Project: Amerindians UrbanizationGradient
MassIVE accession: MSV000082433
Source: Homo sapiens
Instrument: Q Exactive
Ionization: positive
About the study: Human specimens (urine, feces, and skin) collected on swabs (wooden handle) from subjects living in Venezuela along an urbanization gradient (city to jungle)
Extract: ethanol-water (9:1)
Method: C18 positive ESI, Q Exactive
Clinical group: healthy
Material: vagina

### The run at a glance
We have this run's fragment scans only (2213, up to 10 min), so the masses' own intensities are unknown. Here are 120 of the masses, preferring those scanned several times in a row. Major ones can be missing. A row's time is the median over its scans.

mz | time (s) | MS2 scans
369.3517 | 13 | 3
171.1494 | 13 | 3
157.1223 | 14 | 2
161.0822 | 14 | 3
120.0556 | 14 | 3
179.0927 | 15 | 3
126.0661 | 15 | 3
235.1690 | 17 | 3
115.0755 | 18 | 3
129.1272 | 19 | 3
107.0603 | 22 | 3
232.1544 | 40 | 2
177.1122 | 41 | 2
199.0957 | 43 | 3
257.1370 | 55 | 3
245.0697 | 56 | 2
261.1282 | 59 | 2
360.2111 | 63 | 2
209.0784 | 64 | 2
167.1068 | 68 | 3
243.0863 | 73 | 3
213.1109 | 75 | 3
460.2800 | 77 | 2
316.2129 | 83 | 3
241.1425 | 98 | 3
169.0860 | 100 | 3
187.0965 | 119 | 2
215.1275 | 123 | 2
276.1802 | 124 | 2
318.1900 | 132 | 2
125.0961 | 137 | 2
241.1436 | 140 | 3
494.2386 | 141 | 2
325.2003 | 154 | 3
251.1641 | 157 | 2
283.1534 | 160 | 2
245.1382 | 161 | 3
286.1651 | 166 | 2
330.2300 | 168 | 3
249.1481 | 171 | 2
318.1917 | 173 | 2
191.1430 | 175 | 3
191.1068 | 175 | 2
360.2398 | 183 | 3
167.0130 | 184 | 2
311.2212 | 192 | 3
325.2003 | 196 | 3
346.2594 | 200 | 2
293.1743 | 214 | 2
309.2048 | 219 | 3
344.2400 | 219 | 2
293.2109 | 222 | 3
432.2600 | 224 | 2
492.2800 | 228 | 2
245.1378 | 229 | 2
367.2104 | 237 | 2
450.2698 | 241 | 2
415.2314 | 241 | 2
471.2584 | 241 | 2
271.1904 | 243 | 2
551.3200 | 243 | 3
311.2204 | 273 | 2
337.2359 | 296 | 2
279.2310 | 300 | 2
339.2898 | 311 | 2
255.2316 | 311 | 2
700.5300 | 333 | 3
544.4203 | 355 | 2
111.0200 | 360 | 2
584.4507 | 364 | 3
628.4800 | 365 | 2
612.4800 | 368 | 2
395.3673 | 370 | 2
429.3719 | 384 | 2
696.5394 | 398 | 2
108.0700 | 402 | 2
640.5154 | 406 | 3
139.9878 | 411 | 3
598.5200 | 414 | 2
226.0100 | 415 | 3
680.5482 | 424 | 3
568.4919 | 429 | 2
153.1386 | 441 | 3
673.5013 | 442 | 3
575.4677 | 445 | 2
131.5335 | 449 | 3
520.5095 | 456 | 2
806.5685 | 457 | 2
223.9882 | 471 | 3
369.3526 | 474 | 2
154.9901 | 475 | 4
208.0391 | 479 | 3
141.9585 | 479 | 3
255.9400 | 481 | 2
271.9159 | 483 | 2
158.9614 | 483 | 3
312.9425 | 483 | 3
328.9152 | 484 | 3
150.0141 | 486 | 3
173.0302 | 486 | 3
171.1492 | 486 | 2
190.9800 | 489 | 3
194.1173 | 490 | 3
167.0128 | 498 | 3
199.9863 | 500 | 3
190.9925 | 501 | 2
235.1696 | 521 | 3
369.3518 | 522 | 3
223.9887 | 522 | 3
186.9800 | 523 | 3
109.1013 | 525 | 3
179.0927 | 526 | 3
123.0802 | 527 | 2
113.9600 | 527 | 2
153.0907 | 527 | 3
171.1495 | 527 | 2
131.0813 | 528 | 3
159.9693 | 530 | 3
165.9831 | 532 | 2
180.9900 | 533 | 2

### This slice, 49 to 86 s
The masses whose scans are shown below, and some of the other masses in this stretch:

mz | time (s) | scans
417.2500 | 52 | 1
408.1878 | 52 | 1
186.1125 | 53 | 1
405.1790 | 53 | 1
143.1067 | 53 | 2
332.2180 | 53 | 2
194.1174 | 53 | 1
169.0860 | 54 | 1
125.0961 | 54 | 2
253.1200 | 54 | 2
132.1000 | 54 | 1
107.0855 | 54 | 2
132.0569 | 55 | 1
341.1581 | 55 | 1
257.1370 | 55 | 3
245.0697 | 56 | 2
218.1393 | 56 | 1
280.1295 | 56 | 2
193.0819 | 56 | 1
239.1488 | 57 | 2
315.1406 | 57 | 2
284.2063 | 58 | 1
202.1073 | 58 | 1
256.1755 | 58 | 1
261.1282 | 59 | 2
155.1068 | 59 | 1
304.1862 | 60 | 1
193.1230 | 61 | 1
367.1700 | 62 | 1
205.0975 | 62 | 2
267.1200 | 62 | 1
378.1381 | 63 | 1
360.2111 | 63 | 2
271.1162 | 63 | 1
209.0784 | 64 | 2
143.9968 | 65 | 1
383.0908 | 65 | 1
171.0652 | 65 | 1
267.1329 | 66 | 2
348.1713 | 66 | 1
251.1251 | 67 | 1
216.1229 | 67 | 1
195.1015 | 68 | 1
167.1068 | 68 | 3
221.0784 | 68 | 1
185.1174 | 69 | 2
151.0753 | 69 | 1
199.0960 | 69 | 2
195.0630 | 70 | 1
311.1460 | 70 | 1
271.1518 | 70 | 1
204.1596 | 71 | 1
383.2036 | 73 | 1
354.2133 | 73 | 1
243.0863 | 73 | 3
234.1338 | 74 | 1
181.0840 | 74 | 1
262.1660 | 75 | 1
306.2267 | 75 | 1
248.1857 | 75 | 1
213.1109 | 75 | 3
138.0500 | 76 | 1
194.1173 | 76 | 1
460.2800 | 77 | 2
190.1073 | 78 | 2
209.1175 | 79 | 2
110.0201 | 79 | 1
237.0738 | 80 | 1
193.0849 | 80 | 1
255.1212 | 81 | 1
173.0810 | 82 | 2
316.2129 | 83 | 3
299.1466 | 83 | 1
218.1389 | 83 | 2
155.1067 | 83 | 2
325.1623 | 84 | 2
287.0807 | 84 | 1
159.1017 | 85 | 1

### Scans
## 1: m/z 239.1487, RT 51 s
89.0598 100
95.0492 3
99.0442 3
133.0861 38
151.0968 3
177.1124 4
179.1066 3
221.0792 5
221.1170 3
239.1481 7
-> [M+H]+ of C10H22O6, probably pentaethylene glycol, OCCOCCOCCOCCOCCO. Likely class: Organooxygen compounds.
Possible structures for C10H22O6 [M+H]+ (probability):
- pentaethylene glycol, OCCOCCOCCOCCOCCO: 87%
- something else: 13%
Annotated peaks:
- 89.0598 C4H9O2+ from *CCOCCO
- 239.1481 C10H23O6+ precursor

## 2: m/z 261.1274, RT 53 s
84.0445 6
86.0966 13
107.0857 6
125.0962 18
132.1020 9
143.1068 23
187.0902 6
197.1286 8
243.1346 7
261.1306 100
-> By mass alone: 107.0857 C8H11+, 86.0966 C5H12N+, 84.0445 C4H6NO+. Commonly read as 86.0966 (leucine or isoleucine immonium), 84.0445 (glutamate or glutamine fragment), though other structures fit. Candidate ion formulas, none certain: C11H21N2O3S+ 0.22.

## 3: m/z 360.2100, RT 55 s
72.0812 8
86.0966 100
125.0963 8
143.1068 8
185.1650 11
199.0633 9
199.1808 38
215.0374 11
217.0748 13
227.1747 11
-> Tentative composition C16H30N3O6+. This scan alone may not settle the call.
Annotated peaks:
- 72.0812 C4H10N+
- 86.0966 C5H12N+
- 143.1068 C8H15O2+
- 185.1650 C10H21N2O+ (C6H9NO5 lost)
- 199.1808 C11H23N2O+ (C5H7NO5 lost)
- 227.1747 C12H23N2O2+ (C4H7NO4 lost)

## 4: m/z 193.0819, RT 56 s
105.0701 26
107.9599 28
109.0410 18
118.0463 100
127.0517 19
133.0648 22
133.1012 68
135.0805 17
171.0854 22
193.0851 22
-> Tentative composition C9H14NaO3+. The call may need more than this one scan. Some main peaks are unassigned, so the spectrum may be mixed.

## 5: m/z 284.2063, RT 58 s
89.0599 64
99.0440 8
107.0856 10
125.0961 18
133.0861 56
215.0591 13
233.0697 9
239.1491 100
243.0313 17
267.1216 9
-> Ion C12H30NO6+, likely [M+NH4]+ of C12H26O6; structure open. Likely class: Organooxygen compounds.
Possible structures for C12H26O6 [M+NH4]+ (probability):
- 3,6,9,12,15-Pentaoxaheptadecan-1-ol, CCOCCOCCOCCOCCOCCO: 30%
- something else: 70%
Annotated peaks:
- 89.0599 C4H9O2+
- 99.0440 C5H7O2+
- 107.0856 C8H11+
- 239.1491 C10H23O6+ (C2H7N lost)

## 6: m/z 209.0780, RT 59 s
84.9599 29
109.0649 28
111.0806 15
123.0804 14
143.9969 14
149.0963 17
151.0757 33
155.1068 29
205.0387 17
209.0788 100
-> Unassigned.

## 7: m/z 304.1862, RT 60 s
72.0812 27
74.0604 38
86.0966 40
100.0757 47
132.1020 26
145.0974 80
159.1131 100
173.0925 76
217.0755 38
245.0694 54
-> Ion C13H26N3O5+, likely [M+H]+ of C13H25N3O5; structure open.
Possible structures for C13H25N3O5 [M+H]+ (probability):
- Thr-Ala-Ile, CCC(C)C(NC(=O)C(C)NC(=O)C(N)C(C)O)C(=O)O: 19%
- Thr-Ala-Leu, CC(C)CC(NC(=O)C(C)NC(=O)C(N)C(C)O)C(=O)O: 10%
- Ala-Thr-Leu, CC(C)CC(NC(=O)C(NC(=O)C(C)N)C(C)O)C(=O)O: 4%
- something else: 67%
Annotated peaks:
- 72.0812 C4H10N+
- 74.0604 C3H8NO+
- 86.0966 C5H12N+
- 100.0757 C5H10NO+
- 132.1020 C6H14NO2+ (C7H12N2O3 lost)
- 145.0974 C6H13N2O2+ (C7H13NO3 lost)
- 159.1131 C7H15N2O2+ (C6H11NO3 lost)
- 173.0925 C7H13N2O3+ (C6H13NO2 lost)

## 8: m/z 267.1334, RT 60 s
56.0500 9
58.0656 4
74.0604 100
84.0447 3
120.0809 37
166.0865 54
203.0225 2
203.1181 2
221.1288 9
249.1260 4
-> Putatively H-Thr-Phe-OH (C13H18N2O4, [M+H]+): CC(O)C(N)C(=O)NC(Cc1ccccc1)C(=O)O.
Annotated peaks:
- 56.0500 C3H6N+
- 58.0656 C3H8N+
- 74.0604 C3H8NO+ (C10H11NO3 lost)
- 84.0447 C4H6NO+ (C9H13NO3 lost)
- 120.0809 C8H10N+ phenylalanine immonium
- 166.0865 C9H12NO2+ from *NC(Cc1ccccc1)C(=O)O
- 203.1181 C12H15N2O+ (CH2O2 + H2O lost)
- 221.1288 C12H17N2O2+ (CH2O2 lost)

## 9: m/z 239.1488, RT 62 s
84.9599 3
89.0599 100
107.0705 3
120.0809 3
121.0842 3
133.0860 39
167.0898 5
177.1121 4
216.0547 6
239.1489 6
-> [M+H]+ of C10H22O6, probably pentaethylene glycol, OCCOCCOCCOCCOCCO. Likely class: Organooxygen compounds.
Possible structures for C10H22O6 [M+H]+ (probability):
- pentaethylene glycol, OCCOCCOCCOCCOCCO: 88%
- something else: 12%
Annotated peaks:
- 89.0599 C4H9O2+ from *CCOCCO
- 177.1121 C8H17O4+ from *CCOCCOCCOCCO
- 239.1489 C10H23O6+ precursor

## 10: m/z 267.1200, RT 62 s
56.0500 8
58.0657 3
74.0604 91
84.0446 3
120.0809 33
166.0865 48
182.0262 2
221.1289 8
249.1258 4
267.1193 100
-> By mass alone: 120.0809 C8H10N+, 74.0604 C3H8NO+, 56.0500 C3H6N+. Commonly read as 120.0809 (phenylalanine immonium), though other structures fit.

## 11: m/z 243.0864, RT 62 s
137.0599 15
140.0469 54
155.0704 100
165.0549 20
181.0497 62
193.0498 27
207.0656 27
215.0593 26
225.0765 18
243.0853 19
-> Ion C11H15O6+, likely [M+H]+ of C11H14O6; structure open.
Possible structures for C11H14O6 [M+H]+ (probability):
- 2,3-dihydroxy-1-(4-hydroxy-3,5-dimethoxyphenyl)propan-1-one, COc1cc(C(=O)C(O)CO)cc(OC)c1O: 48%
- methyl 2-hydroxy-2-(4-hydroxy-3,5-dimethoxyphenyl)acetate, COC(=O)C(O)c1cc(OC)c(O)c(OC)c1: 4%
- something else: 48%
Annotated peaks:
- 137.0599 C8H9O2+ (C3H6O4 lost)
- 140.0469 C7H8O3+•
- 155.0704 C8H11O3+ (C3H4O3 lost)
- 165.0549 C9H9O3+ (C2H6O3 lost)
- 181.0497 C9H9O4+ (C2H6O2 lost)
- 193.0498 C10H9O4+
- 207.0656 C11H11O4+ (2 H2O lost)
- 225.0765 C11H13O5+ (H2O lost)
- 243.0853 C11H15O6+ precursor

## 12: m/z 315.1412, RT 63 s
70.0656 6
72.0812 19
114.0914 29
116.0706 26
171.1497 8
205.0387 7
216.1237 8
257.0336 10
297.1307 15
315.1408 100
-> Losses from the precursor: H2O to 297.1307. By mass alone: 116.0706 C5H10NO2+, 72.0812 C4H10N+, 70.0656 C4H8N+. Commonly read as 70.0656 (proline immonium), though other structures fit.

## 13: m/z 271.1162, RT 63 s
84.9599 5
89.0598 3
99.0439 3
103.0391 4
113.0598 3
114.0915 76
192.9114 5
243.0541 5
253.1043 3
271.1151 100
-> Tentative composition C11H20NaO6+.

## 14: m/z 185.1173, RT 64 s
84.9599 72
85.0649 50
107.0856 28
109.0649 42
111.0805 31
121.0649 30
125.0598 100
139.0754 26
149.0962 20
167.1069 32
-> Ion C10H17O3+, likely [M+H]+ of C10H16O3; structure open.
Annotated peaks:
- 85.0649 C5H9O+ (C5H8O2 lost)
- 107.0856 C8H11+ (C2H6O3 lost)
- 109.0649 C7H9O+ (C3H8O2 lost)
- 111.0805 C7H11O+ (C3H6O2 lost)
- 121.0649 C8H9O+
- 125.0598 C7H9O2+ (C3H8O lost)
- 139.0754 C8H11O2+ (C2H6O lost)
- 167.1069 C10H15O2+ (H2O lost)

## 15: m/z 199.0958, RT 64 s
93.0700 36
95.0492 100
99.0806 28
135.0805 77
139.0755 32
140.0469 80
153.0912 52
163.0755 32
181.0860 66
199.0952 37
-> Composition C10H15O4+; not identified further. This scan alone may not settle the call.
Annotated peaks:
- 93.0700 C7H9+ (C3H6O4 lost)
- 95.0492 C6H7O+ (C4H8O3 lost)
- 99.0806 C6H11O+ (C4H4O3 lost)
- 139.0755 C8H11O2+ (C2H4O2 lost)
- 140.0469 C7H8O3+•
- 153.0912 C9H13O2+ (CH2O2 lost)
- 163.0755 C10H11O2+ (2 H2O lost)
- 181.0860 C10H13O3+ (H2O lost)
- 199.0952 C10H15O4+ precursor

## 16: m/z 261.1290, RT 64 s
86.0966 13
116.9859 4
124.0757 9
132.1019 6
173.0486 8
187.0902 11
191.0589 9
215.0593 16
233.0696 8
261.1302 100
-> No confident match or formula.

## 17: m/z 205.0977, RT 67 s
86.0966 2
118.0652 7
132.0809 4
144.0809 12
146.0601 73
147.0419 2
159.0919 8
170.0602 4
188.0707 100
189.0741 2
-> Putatively Tryptophan (C11H12N2O2, [M+H]+): C(N)(Cc1c[nH]c2ccccc12)C(=O)O Alternative with the same formula: O=C(O)CNCc1c[nH]c2ccccc12.
Annotated peaks:
- 118.0652 C8H8N+ (C3H5NO2 lost)
- 132.0809 C9H10N+ (C2H3NO2 lost)
- 144.0809 C10H10N+ (CH3NO2 lost)
- 146.0601 C9H8NO+ (C2H5NO lost)
- 159.0919 C10H11N2+ (CH2O2 lost)
- 170.0602 C11H8NO+ (H2O + NH3 lost)
- 188.0707 C11H10NO2+ (NH3 lost)

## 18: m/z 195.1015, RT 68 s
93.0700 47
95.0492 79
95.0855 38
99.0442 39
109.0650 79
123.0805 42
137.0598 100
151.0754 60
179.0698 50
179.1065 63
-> By mass alone: 95.0855 C7H11+, 93.0700 C7H9+.

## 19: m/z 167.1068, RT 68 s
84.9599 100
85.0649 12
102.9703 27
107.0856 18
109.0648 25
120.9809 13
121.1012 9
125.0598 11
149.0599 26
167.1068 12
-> Appears at about the same time as scan 14, and the two masses fit one molecule, C10H16O3, as [M+H]+ there and [M+H-H2O]+ here. The ion is then C10H15O2+.

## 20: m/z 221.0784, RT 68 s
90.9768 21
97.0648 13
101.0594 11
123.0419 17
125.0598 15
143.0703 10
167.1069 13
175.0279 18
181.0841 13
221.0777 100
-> Not annotated.

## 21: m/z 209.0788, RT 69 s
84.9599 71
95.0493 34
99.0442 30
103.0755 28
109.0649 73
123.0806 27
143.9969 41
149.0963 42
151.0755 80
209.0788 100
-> Composition C9H14NaO4+; not identified further. This ion alone may not settle the call.
Annotated peaks:
- 95.0493 C6H7O+ (C3H7NaO3 lost)
- 99.0442 C5H7O2+ (C4H7NaO2 lost)
- 103.0755 C5H11O2+ (C4H3NaO2 lost)
- 109.0649 C7H9O+ (C2H5NaO3 lost)
- 151.0755 C9H11O2+
- 209.0788 C9H14NaO4+ precursor

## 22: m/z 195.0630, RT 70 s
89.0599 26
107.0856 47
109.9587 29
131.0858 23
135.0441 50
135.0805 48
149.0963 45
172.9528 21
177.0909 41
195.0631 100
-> Tentative composition C8H12NaO4+. This scan alone may not settle the call.

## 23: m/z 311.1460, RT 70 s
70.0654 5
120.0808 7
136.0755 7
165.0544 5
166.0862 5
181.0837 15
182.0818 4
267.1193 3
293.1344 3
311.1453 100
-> Losses from the precursor: H2O to 293.1344. By mass alone: 120.0808 C8H10N+, 70.0654 C4H8N+. Commonly read as 120.0808 (phenylalanine immonium), 70.0654 (proline immonium), though other structures fit.

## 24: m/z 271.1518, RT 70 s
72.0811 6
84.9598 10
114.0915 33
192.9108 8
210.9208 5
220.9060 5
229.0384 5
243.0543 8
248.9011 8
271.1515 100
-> Tentative composition C12H24NaO5+. This scan alone may not settle the call.

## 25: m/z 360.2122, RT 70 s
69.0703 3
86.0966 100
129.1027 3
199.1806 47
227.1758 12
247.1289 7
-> Ion C16H30N3O6+, likely [M+H]+ of C16H29N3O6; structure open.
Possible structures for C16H29N3O6 [M+H]+ (probability):
- Ile-Ile-Asp, CCC(C)C(N)C(=O)NC(C(=O)NC(CC(=O)O)C(=O)O)C(C)CC: 11%
- Ile-Leu-Asp, CCC(C)C(N)C(=O)NC(CC(C)C)C(=O)NC(CC(=O)O)C(=O)O: 9%
- Leu-Ile-Asp, CCC(C)C(NC(=O)C(N)CC(C)C)C(=O)NC(CC(=O)O)C(=O)O: 8%
- Leu-Leu-Asp, CC(C)CC(N)C(=O)NC(CC(C)C)C(=O)NC(CC(=O)O)C(=O)O: 6%
- something else: 66%
Annotated peaks:
- 86.0966 C5H12N+
- 199.1806 C11H23N2O+ (C5H7NO5 lost)
- 227.1758 C12H23N2O2+ (C4H7NO4 lost)
- 247.1289 C10H19N2O5+ (C6H11NO lost)

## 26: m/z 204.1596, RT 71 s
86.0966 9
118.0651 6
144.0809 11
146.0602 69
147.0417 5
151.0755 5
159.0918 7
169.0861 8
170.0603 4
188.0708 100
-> Composition C10H22NO3+; not identified further. This scan alone may not settle the call. Some main peaks are unassigned, so the spectrum may be mixed.

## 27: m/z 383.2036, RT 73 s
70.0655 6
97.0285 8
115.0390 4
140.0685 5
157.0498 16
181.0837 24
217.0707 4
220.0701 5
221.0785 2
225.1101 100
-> Tentative composition C18H32NaO7+. The call may need more than this one scan.
Annotated peaks:
- 97.0285 C5H5O2+
- 115.0390 C5H7O3+
- 157.0498 C7H9O4+
- 181.0837 C8H14NaO3+
- 217.0707 C9H13O6+ (C9H19NaO lost)
- 225.1101 C10H18NaO4+ (C8H14O3 lost)

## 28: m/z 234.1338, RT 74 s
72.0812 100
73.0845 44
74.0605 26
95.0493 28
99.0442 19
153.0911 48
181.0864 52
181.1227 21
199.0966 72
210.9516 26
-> Ion C10H20NO5+, likely [M+H]+ of C10H19NO5; structure open. This scan alone may not settle the call.
Possible structures for C10H19NO5 [M+H]+ (probability):
- Hopantenic acid, CC(C)(CO)C(O)C(=O)NCCCC(=O)O: 43%
- CC(O)C(C)(C)C(O)C(=O)NCCC(=O)O: 4%
- CC(O)C(NC(=O)CCCCCO)C(=O)O (in silico): 3%
- something else: 50%
Annotated peaks:
- 72.0812 C4H10N+ (C6H10O5 lost)
- 74.0605 C3H8NO+ (C7H12O4 lost)
- 95.0493 C6H7O+
- 99.0442 C5H7O2+ (C5H13NO3 lost)
- 153.0911 C9H13O2+
- 181.0864 C10H13O3+ (2 H2O + NH3 lost)
- 199.0966 C10H15O4+ (H2O + NH3 lost)

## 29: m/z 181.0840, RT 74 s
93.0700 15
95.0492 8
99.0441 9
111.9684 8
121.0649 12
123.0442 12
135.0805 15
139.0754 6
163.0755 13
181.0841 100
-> Unassigned.

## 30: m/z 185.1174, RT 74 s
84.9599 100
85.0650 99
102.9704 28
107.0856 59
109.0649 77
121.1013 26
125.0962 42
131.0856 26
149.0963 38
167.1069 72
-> Ion C10H17O3+, likely [M+H]+ of C10H16O3; structure open.
Annotated peaks:
- 85.0650 C5H9O+ (C5H8O2 lost)
- 107.0856 C8H11+ (C2H6O3 lost)
- 109.0649 C7H9O+ (C3H8O2 lost)
- 131.0856 C10H11+ (3 H2O lost)
- 167.1069 C10H15O2+ (H2O lost)

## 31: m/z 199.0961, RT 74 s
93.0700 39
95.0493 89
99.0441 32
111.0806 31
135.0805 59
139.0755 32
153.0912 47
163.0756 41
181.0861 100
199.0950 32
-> Ion C10H15O4+, likely [M+H]+ of C10H14O4; structure open.
Annotated peaks:
- 93.0700 C7H9+ (C3H6O4 lost)
- 95.0493 C6H7O+ (C4H8O3 lost)
- 99.0441 C5H7O2+ (C5H8O2 lost)
- 111.0806 C7H11O+ (C3H4O3 lost)
- 139.0755 C8H11O2+ (C2H4O2 lost)
- 153.0912 C9H13O2+ (CH2O2 lost)
- 163.0756 C10H11O2+ (2 H2O lost)
- 181.0861 C10H13O3+ (H2O lost)
- 199.0950 C10H15O4+ precursor

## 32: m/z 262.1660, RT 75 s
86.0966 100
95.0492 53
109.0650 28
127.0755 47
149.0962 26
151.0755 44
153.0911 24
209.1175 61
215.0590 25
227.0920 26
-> Composition C12H24NO5+; not identified further. This scan alone may not settle the call.
Annotated peaks:
- 95.0492 C6H7O+
- 109.0650 C7H9O+
- 127.0755 C7H11O2+ (C5H13NO3 lost)
- 151.0755 C9H11O2+
- 153.0911 C9H13O2+
- 209.1175 C12H17O3+ (2 H2O + NH3 lost)

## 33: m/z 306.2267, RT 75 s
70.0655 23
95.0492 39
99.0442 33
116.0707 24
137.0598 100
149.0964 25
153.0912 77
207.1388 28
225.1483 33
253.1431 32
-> Tentative composition C15H32NO5+. This scan alone may not settle the call.
Annotated peaks:
- 95.0492 C6H7O+
- 99.0442 C5H7O2+
- 137.0598 C8H9O2+
- 153.0912 C9H13O2+
- 207.1388 C13H19O2+
- 225.1483 C13H21O3+

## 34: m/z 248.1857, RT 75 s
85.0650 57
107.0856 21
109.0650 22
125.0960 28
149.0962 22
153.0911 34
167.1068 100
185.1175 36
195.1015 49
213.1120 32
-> Ion C12H26NO4+, likely [M+NH4]+ of C12H22O4; structure open.
Annotated peaks:
- 85.0650 C5H9O+ (C7H17NO3 lost)
- 107.0856 C8H11+
- 109.0650 C7H9O+
- 153.0911 C9H13O2+
- 167.1068 C10H15O2+
- 185.1175 C10H17O3+

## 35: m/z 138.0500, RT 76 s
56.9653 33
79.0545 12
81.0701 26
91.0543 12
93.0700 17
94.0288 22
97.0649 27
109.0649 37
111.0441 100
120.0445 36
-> By mass alone: 93.0700 C7H9+, 91.0543 C7H7+, 79.0545 C6H7+.

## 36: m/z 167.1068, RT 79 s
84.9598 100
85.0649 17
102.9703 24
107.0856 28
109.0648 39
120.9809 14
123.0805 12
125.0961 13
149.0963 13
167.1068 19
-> This mass peaks at the same time as that of scan 14, and together they fit one molecule, C10H16O3, as [M+H]+ there and [M+H-H2O]+ here. That would make the ion C10H15O2+.
Annotated peaks:
- 85.0649 C5H9O+ (C5H6O lost)
- 107.0856 C8H11+ (C2H4O2 lost)
- 109.0648 C7H9O+ (C3H6O lost)
- 167.1068 C10H15O2+ precursor

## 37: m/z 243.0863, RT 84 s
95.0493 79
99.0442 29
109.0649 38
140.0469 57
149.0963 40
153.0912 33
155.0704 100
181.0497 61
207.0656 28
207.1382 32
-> Tentatively 2,3-dihydroxy-1-(4-hydroxy-3,5-dimethoxyphenyl)propan-1-one, COc1cc(C(=O)C(O)CO)cc(OC)c1O (C11H14O6, [M+H]+).
Possible structures for C11H14O6 [M+H]+ (probability):
- 2,3-dihydroxy-1-(4-hydroxy-3,5-dimethoxyphenyl)propan-1-one, COc1cc(C(=O)C(O)CO)cc(OC)c1O: 59%
- methyl 2-hydroxy-2-(4-hydroxy-3,5-dimethoxyphenyl)acetate, COC(=O)C(O)c1cc(OC)c(O)c(OC)c1: 3%
- something else: 38%
Annotated peaks:
- 95.0493 C6H7O+ (C5H8O5 lost)
- 99.0442 C5H7O2+ (C6H8O4 lost)
- 109.0649 C7H9O+ (C4H6O5 lost)
- 140.0469 C7H8O3+•
- 153.0912 C9H13O2+ (C2H2O4 lost)
- 155.0704 C8H11O3+ (C3H4O3 lost)
- 181.0497 C9H9O4+ (C2H6O2 lost)
- 207.0656 C11H11O4+ (2 H2O lost)

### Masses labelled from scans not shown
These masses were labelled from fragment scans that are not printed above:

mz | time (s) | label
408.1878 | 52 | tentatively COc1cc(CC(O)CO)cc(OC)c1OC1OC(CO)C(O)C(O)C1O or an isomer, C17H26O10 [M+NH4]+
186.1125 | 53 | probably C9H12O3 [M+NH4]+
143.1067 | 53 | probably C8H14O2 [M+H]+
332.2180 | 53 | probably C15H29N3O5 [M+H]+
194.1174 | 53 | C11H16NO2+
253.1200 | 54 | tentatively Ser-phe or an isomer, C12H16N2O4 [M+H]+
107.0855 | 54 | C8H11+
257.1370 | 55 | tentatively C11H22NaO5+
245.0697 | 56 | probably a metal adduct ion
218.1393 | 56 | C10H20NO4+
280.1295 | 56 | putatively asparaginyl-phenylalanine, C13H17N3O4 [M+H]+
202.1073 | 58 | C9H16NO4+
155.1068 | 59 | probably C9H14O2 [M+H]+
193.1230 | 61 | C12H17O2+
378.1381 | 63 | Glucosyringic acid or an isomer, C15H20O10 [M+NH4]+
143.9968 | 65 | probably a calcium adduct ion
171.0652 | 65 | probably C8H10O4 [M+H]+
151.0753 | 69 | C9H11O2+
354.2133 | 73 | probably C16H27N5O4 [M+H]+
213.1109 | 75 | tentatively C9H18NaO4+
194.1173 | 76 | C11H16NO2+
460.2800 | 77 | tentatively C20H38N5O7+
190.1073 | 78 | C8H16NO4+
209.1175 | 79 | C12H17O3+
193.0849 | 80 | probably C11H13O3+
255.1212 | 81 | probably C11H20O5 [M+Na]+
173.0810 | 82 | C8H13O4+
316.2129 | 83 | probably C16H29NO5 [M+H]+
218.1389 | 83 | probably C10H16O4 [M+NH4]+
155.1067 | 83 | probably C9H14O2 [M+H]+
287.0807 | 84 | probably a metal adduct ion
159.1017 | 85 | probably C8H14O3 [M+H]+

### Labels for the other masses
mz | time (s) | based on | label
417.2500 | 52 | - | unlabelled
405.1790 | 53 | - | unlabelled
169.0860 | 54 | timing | probably [M+H]+ of the molecule that gives 186.1125 (C9H12O3)
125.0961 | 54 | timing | probably [M+H-H2O]+ of the molecule that gives 143.1067 (C8H14O2)
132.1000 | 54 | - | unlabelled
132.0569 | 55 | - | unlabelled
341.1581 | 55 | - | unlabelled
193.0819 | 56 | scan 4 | tentatively C9H14NaO3+ (the spectrum may be mixed)
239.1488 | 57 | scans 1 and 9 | likely pentaethylene glycol, C10H22O6 [M+H]+, usually a lab contaminant
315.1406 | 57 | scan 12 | unlabelled
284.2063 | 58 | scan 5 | probably C12H26O6 [M+NH4]+
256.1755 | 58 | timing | probably [M+NH4]+ of the molecule that gives 239.1488 (likely pentaethylene glycol), usually a lab contaminant
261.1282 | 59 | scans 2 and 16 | unlabelled
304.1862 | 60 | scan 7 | probably C13H25N3O5 [M+H]+
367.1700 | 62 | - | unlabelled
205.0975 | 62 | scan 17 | putatively Tryptophan or an isomer, C11H12N2O2 [M+H]+
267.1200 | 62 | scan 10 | unlabelled
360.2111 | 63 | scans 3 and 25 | probably C16H29N3O6 [M+H]+
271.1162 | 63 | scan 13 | tentatively C11H20NaO6+
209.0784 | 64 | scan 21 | probably C9H14NaO4+
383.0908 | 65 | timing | probably [M+Na]+ of the molecule that gives 378.1381 (Glucosyringic acid or an isomer)
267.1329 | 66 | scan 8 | putatively H-Thr-Phe-OH, C13H18N2O4 [M+H]+
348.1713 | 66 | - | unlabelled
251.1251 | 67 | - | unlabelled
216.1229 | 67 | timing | probably [M+NH4]+ of the molecule that gives 199.0960 (C10H14O4)
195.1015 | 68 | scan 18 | unlabelled
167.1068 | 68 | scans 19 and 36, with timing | probably [M+H-H2O]+ of the molecule that gives 185.1174 (C10H16O3)
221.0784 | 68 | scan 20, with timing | probably [M+Na]+ of the molecule that gives 199.0960 (C10H14O4)
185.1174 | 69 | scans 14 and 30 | probably C10H16O3 [M+H]+
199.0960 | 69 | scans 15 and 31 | probably C10H14O4 [M+H]+
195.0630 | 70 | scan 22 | tentatively C8H12NaO4+
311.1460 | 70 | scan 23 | unlabelled
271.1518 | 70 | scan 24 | tentatively C12H24NaO5+
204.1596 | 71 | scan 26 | probably C10H22NO3+ (the spectrum may be mixed)
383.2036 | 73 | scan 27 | tentatively C18H32NaO7+
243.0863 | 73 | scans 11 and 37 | tentatively 2,3-dihydroxy-1-(4-hydroxy-3,5-dimethoxyphenyl)propan-1-one, C11H14O6 [M+H]+
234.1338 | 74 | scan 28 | probably C10H19NO5 [M+H]+
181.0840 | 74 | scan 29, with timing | probably [M+H-H2O]+ of the molecule that gives 199.0960 (C10H14O4)
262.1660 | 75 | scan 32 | probably C12H24NO5+
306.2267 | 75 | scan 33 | tentatively C15H32NO5+
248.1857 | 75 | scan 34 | probably C12H22O4 [M+NH4]+
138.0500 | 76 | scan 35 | unlabelled
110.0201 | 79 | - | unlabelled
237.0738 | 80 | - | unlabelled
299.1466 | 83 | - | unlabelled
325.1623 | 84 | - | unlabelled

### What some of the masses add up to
- At 53 s, 2 masses probably come from one molecule, C9H12O3: 186.1125 [M+NH4]+ and 169.0860 [M+H]+.
- At 53 s, 2 masses probably come from one molecule, C8H14O2: 143.1067 [M+H]+ and 125.0961 [M+H-H2O]+.
- At 57 s, 2 masses probably come from one molecule, likely pentaethylene glycol (C10H22O6), usually a lab contaminant: 239.1488 [M+H]+ and 256.1755 [M+NH4]+.
- At 63 s, 2 masses probably come from one molecule, Glucosyringic acid or an isomer (C15H20O10): 378.1381 [M+NH4]+ and 383.0908 [M+Na]+.
- At 69 s, 2 masses probably come from one molecule, C10H16O3: 185.1174 [M+H]+ and 167.1068 [M+H-H2O]+.
- At 69 s, 4 masses probably come from one molecule, C10H14O4: 199.0960 [M+H]+, 221.0784 [M+Na]+, 216.1229 [M+NH4]+ and 181.0840 [M+H-H2O]+.